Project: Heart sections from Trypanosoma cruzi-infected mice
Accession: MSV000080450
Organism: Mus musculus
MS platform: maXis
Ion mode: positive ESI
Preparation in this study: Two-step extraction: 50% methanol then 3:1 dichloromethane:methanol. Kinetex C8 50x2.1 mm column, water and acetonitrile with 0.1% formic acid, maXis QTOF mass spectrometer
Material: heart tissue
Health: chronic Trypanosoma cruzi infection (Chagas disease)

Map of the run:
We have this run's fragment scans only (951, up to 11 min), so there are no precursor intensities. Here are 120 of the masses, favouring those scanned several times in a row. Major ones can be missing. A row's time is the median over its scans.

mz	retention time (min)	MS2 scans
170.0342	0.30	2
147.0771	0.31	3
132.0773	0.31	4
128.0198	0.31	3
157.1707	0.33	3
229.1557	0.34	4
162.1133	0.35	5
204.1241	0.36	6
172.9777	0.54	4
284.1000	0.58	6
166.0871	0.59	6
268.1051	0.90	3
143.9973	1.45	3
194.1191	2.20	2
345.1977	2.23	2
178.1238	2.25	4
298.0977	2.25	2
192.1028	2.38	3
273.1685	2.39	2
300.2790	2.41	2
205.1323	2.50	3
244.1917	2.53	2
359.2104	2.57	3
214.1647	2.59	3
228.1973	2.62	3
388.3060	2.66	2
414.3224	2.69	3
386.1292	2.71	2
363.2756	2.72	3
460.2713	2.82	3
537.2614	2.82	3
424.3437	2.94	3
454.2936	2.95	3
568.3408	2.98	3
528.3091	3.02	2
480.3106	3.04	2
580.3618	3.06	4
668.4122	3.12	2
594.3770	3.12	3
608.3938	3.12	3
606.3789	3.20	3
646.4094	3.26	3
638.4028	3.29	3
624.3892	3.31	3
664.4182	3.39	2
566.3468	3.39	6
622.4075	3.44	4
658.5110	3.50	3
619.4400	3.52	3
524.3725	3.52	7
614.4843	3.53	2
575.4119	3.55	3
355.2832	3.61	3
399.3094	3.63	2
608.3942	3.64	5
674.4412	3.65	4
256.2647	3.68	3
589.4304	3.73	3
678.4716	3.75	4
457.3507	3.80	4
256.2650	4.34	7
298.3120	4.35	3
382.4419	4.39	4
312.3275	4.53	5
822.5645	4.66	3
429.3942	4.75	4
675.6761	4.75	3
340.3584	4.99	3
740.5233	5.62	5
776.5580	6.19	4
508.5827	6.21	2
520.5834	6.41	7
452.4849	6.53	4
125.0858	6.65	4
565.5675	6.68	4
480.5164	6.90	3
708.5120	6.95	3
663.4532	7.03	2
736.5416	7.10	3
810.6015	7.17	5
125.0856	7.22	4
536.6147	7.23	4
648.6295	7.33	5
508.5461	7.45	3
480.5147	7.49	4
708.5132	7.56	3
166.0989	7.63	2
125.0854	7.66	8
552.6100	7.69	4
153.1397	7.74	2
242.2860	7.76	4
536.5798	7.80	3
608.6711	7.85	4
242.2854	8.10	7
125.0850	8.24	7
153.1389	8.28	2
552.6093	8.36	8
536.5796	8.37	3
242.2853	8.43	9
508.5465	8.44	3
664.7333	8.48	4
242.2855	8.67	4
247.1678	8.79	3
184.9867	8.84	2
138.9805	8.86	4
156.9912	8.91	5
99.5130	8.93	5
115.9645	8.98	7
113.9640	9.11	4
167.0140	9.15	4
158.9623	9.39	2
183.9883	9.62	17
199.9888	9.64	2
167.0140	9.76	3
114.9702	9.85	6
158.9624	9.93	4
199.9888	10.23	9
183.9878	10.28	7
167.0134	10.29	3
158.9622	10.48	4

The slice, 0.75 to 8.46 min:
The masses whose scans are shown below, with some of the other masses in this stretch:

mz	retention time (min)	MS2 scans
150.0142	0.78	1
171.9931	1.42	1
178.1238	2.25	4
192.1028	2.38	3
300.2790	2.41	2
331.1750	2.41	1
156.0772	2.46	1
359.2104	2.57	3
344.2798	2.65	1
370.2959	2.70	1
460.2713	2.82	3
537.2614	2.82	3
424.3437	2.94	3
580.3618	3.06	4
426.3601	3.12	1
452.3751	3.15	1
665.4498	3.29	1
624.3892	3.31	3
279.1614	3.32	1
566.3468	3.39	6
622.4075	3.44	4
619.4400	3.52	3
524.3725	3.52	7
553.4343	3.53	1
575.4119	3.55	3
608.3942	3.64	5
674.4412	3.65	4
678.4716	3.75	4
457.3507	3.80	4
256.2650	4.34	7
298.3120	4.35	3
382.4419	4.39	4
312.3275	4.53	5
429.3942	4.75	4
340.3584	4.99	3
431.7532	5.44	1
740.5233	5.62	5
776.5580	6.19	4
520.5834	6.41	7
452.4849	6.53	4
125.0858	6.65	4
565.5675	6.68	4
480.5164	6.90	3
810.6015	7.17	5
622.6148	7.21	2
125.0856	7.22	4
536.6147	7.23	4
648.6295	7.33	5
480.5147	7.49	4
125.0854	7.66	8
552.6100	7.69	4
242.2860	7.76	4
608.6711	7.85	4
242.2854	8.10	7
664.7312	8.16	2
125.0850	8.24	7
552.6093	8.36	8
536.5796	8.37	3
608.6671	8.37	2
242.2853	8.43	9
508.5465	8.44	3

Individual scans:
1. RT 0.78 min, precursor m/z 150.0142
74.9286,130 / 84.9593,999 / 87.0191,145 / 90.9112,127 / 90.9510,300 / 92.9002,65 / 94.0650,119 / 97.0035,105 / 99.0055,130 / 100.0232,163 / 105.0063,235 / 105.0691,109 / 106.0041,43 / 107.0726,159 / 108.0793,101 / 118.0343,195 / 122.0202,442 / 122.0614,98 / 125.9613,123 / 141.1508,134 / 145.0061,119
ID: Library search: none. No confident formula. Losses from the precursor: CO to 122.0202.

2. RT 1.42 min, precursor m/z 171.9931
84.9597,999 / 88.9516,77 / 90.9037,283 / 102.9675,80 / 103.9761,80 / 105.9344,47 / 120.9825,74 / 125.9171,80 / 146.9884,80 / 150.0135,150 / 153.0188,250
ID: Likely inorganic or metal-containing ion. This scan alone may not settle the call.

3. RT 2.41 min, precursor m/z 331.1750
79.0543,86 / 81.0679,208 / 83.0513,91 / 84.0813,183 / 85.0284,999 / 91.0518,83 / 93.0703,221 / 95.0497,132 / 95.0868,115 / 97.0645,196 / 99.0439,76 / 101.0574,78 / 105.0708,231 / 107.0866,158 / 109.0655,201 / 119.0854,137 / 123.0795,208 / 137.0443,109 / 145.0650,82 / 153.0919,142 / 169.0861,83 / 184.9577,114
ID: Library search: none. No confident formula. Fragments with one fitting formula: 107.0866 C8H11+, 105.0708 C8H9+, 95.0868 C7H11+, 93.0703 C7H9+, 85.0284 C4H5O2+, 84.0813 C5H10N+, 79.0543 C6H7+. Commonly read as 84.0813 (lysine or pipecolate immonium), though other structures fit.

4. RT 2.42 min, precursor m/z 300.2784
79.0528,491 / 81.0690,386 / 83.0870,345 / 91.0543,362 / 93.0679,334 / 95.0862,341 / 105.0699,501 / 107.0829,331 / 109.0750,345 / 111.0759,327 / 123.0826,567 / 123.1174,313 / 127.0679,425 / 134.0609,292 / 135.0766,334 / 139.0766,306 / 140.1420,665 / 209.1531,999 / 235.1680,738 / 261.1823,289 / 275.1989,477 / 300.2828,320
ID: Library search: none. No confident formula. Fragments with one fitting formula: 95.0862 C7H11+, 91.0543 C7H7+, 83.0870 C6H11+. Commonly read as 91.0543 (benzyl or tropylium), though other structures fit.

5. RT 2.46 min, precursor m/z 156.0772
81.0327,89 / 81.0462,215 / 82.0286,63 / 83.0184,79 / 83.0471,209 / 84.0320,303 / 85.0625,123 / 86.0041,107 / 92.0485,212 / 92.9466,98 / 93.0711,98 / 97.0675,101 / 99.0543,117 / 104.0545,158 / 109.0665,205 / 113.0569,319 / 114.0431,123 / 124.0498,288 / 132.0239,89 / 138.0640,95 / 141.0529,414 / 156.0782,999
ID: C6H10N3O2+; most likely C6H9N3O2 as [M+H]+. No structure assigned.
Peak formulas, by exact mass:
- 81.0327 C5H5O+ (loss of CH5N3O)
- 81.0462 C4H5N2+ (loss of C2H5NO2)
- 82.0286 C4H4NO+ (loss of C2H6N2O)
- 99.0543 C4H7N2O+ (loss of C2H3NO)
- 124.0498 C5H6N3O+ (loss of CH4O)
- 156.0782 precursor
Chance of each structure for C6H9N3O2 [M+H]+:
- 4-Amino-2,6-dimethoxypyrimidine, COc1cc(N)nc(OC)n1, p=36%
- 4-amino-6-methoxy-1-methylpyrimidin-2-one, COc1cc(N)nc(=O)n1C, p=5%
- COc1cn(C)c(=O)nc1N (in silico), p=4%
- none of these, p=55%

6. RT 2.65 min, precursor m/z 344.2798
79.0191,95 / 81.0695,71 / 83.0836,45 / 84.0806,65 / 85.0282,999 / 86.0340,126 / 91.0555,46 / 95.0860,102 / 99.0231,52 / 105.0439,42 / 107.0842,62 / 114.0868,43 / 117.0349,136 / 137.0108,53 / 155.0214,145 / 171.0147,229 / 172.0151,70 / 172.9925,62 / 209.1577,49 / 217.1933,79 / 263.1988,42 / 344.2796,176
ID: Composition C19H38NO4+; not identified further. Class: Fatty Acyls.
Peak formulas, by exact mass:
- 79.0191 C5H3O+
- 81.0695 C6H9+
- 84.0806 C5H10N+
- 85.0282 C4H5O2+
- 91.0555 C7H7+
- 95.0860 C7H11+
- 117.0349 C8H5O+
- 344.2796 precursor

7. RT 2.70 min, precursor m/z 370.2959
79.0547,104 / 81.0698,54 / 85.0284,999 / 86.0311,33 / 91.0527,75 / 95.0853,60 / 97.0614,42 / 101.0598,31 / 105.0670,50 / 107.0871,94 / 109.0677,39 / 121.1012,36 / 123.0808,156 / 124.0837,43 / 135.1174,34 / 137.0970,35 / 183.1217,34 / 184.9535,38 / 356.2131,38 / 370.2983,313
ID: Composition C21H40NO4+; not identified further.
Peak formulas, by exact mass:
- 79.0547 C6H7+
- 81.0698 C6H9+
- 85.0284 C4H5O2+
- 95.0853 C7H11+
- 107.0871 C8H11+
- 123.0808 C8H11O+
- 370.2983 precursor

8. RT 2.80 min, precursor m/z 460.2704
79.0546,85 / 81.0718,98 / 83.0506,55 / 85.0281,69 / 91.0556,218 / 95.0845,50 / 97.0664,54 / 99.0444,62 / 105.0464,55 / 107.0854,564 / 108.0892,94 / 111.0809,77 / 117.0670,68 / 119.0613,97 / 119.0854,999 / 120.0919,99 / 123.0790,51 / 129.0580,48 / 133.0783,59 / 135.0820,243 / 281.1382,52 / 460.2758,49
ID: Composition C26H38NO6+; not identified further.
Peak formulas, by exact mass:
- 79.0546 C6H7+
- 83.0506 C5H7O+
- 85.0281 C4H5O2+
- 91.0556 C7H7+
- 95.0845 C7H11+
- 99.0444 C5H7O2+
- 107.0854 C8H11+
- 111.0809 C7H11O+
- 119.0854 C9H11+
- 135.0820 C9H11O+
- 281.1382 C15H21O5+

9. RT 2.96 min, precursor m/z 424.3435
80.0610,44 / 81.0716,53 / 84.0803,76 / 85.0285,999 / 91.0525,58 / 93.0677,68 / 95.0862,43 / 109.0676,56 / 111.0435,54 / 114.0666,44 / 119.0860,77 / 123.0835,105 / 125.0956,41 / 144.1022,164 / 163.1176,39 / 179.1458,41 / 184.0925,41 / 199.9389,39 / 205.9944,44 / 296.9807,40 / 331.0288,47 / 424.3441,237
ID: Composition C25H46NO4+; not identified further.
Peak formulas, by exact mass:
- 84.0803 C5H10N+
- 85.0285 C4H5O2+
- 95.0862 C7H11+
- 111.0435 C6H7O2+
- 119.0860 C9H11+
- 125.0956 C8H13O+
- 144.1022 C7H14NO2+
- 424.3441 precursor

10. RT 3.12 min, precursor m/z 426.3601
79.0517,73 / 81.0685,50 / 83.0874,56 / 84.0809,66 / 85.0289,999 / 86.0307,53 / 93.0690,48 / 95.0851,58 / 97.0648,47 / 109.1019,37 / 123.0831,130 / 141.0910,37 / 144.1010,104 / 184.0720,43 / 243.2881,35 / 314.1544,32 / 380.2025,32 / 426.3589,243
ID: Composition C25H48NO4+; not identified further.
Peak formulas, by exact mass:
- 84.0809 C5H10N+
- 85.0289 C4H5O2+
- 93.0690 C7H9+
- 95.0851 C7H11+
- 97.0648 C6H9O+
- 144.1010 C7H14NO2+
- 426.3589 precursor

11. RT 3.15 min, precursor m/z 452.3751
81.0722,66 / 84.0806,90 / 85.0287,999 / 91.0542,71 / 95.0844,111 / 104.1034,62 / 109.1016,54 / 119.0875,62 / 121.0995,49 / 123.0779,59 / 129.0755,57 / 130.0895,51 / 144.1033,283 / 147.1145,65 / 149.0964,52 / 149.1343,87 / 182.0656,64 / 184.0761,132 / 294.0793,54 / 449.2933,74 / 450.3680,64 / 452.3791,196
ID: Composition C27H50NO4+; not identified further.
Peak formulas, by exact mass:
- 84.0806 C5H10N+
- 85.0287 C4H5O2+
- 91.0542 C7H7+
- 95.0844 C7H11+
- 109.1016 C8H13+
- 144.1033 C7H14NO2+
- 149.0964 C10H13O+
- 452.3791 precursor

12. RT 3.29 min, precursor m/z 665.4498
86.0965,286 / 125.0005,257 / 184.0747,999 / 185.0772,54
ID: Composition C33H66N2O9P+; not identified further.
Peak formulas, by exact mass:
- 86.0965 C5H12N+

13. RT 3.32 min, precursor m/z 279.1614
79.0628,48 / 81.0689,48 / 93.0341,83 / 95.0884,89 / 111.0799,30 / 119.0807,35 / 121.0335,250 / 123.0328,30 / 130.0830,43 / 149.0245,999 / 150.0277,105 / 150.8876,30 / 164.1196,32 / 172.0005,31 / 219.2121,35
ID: C16H23O4+; most likely C16H22O4 as [M+H]+. No structure assigned.
Peak formulas, by exact mass:
- 81.0689 C6H9+
- 93.0341 C6H5O+
- 149.0245 C8H5O3+

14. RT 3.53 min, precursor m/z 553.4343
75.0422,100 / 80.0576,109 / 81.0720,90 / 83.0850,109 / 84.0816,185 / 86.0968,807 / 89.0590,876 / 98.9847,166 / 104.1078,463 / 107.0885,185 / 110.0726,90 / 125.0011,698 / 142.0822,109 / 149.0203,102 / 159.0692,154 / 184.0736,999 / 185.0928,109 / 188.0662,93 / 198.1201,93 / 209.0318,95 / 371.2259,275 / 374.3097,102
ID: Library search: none. No confident formula. Fragments with one fitting formula: 104.1078 C5H14NO+, 89.0590 C4H9O2+, 86.0968 C5H12N+, 84.0816 C5H10N+, 83.0850 C6H11+. Commonly read as 104.1078 (choline), 89.0590 (polyethylene glycol unit), 84.0816 (lysine or pipecolate immonium), though other structures fit.

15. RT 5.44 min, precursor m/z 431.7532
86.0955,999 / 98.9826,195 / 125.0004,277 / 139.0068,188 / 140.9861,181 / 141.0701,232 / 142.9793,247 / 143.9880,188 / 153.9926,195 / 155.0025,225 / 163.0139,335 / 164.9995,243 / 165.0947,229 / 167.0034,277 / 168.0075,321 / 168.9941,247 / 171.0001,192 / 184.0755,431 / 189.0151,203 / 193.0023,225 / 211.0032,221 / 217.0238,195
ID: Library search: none. No confident formula. Fragments with one fitting formula: 141.0701 C11H9+, 86.0955 C5H12N+.

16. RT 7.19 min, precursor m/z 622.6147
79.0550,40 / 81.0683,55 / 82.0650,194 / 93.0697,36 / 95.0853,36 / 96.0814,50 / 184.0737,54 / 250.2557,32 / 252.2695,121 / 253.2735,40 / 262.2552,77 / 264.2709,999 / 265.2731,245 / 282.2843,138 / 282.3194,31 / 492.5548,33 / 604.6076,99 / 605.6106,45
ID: C40H80NO3+; most likely C40H79NO3 as [M+H]+. No structure assigned. Class: Sphingolipids.
Peak formulas, by exact mass:
- 79.0550 C6H7+
- 82.0650 C5H8N+
- 96.0814 C6H10N+
- 252.2695 C17H34N+
- 262.2552 C18H32N+
- 264.2709 C18H34N+
- 604.6076 C40H78NO2+ (loss of H2O)

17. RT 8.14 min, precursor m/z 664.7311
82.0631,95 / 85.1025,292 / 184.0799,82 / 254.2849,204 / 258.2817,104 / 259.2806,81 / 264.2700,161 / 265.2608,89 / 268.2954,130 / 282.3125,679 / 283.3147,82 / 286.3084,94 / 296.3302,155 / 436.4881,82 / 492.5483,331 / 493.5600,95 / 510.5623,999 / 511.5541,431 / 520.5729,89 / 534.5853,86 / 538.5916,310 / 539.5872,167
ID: Likely inorganic or metal-containing ion. This scan alone may not settle the call.

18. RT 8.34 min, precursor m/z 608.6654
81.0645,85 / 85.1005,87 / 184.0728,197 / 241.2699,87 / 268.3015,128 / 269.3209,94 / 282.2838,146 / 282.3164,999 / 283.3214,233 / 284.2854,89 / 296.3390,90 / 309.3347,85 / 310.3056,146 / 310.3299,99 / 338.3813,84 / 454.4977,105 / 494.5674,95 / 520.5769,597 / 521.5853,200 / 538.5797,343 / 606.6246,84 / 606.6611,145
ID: Best ion formula, uncertain: C41H86NO+. This scan alone may not settle the call.

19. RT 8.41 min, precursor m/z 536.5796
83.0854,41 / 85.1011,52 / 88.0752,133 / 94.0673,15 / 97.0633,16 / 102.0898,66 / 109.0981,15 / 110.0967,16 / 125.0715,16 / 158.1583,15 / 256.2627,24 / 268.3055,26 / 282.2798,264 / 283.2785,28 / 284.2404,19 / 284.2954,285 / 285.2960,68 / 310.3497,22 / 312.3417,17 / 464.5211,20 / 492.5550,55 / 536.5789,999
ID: C36H74NO+; most likely C36H73NO as [M+H]+. No structure assigned. This scan alone may not settle the call.
Peak formulas, by exact mass:
- 83.0854 C6H11+
- 85.1011 C6H13+
- 88.0752 C4H10NO+
- 110.0967 C7H12N+
- 256.2627 C16H34NO+
- 282.2798 C18H36NO+
- 284.2954 C18H38NO+
- 310.3497 C21H44N+
- 464.5211 C32H66N+ (loss of C4H8O)
- 492.5550 C34H70N+ (loss of C2H4O)
- 536.5789 precursor
Chance of each structure for C36H73NO [M+H]+:
- N-octadecyloctadecanamide, CCCCCCCCCCCCCCCCCCNC(=O)CCCCCCCCCCCCCCCCC, p=46%
- CCCCCCCCCCCCCCCCCCNC(=O)CCCCCCCCCCCCCCC(C)C (in silico), p=3%
- none of these, p=51%

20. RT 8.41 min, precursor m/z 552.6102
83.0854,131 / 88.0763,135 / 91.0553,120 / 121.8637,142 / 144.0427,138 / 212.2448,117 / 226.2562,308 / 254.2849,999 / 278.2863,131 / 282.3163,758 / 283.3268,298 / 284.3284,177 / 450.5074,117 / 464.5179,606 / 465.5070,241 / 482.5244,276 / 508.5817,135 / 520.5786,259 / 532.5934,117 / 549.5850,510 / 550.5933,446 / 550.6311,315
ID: Best ion formula, uncertain: C37H78NO+. This scan alone may not settle the call.

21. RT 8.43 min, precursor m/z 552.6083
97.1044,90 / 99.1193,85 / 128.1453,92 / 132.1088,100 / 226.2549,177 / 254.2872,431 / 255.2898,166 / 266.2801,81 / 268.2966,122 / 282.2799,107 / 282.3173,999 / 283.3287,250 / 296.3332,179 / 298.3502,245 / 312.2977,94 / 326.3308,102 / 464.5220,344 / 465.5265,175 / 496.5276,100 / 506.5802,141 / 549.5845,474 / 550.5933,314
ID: Best ion formula, uncertain: C37H78NO+.

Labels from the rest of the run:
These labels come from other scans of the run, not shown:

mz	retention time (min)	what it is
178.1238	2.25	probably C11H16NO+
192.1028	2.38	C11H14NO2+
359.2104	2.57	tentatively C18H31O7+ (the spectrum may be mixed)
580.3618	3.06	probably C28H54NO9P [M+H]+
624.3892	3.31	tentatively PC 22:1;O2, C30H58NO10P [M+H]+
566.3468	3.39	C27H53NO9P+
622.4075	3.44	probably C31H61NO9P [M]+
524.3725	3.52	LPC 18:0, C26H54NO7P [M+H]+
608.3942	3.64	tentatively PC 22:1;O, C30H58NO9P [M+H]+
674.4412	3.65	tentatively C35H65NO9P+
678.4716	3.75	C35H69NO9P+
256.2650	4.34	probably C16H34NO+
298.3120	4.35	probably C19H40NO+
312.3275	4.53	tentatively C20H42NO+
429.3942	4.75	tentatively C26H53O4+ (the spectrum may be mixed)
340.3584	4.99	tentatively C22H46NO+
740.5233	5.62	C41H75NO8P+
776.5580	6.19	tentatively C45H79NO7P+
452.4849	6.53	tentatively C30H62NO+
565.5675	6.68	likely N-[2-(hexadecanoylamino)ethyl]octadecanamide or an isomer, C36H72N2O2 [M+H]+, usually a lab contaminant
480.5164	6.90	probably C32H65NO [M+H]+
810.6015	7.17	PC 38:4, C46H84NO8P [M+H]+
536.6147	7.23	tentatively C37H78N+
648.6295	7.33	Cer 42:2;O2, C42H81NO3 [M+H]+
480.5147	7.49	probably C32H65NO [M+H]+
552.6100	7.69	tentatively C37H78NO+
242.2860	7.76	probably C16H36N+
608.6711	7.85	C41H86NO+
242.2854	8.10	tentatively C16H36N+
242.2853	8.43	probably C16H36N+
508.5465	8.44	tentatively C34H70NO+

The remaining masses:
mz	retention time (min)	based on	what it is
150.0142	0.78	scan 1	unknown
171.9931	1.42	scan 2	probably an inorganic or metal-containing ion
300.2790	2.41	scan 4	unknown
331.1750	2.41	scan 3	unknown
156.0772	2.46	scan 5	probably C6H9N3O2 [M+H]+
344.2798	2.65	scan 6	C19H38NO4+
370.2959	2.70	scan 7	C21H40NO4+
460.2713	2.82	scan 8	C26H38NO6+
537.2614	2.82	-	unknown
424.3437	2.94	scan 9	C25H46NO4+
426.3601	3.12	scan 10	C25H48NO4+
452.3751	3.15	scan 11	C27H50NO4+
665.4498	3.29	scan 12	C33H66N2O9P+
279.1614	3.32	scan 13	probably C16H22O4 [M+H]+
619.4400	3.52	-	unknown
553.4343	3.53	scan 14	unknown
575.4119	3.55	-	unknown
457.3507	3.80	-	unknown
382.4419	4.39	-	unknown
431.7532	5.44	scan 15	unknown
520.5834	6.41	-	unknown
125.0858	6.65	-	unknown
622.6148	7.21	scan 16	probably C40H79NO3 [M+H]+
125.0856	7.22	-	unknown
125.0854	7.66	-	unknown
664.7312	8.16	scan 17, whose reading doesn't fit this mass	unknown
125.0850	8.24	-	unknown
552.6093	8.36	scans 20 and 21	tentatively C37H78NO+
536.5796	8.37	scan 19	probably C36H73NO [M+H]+
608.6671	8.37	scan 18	tentatively C41H86NO+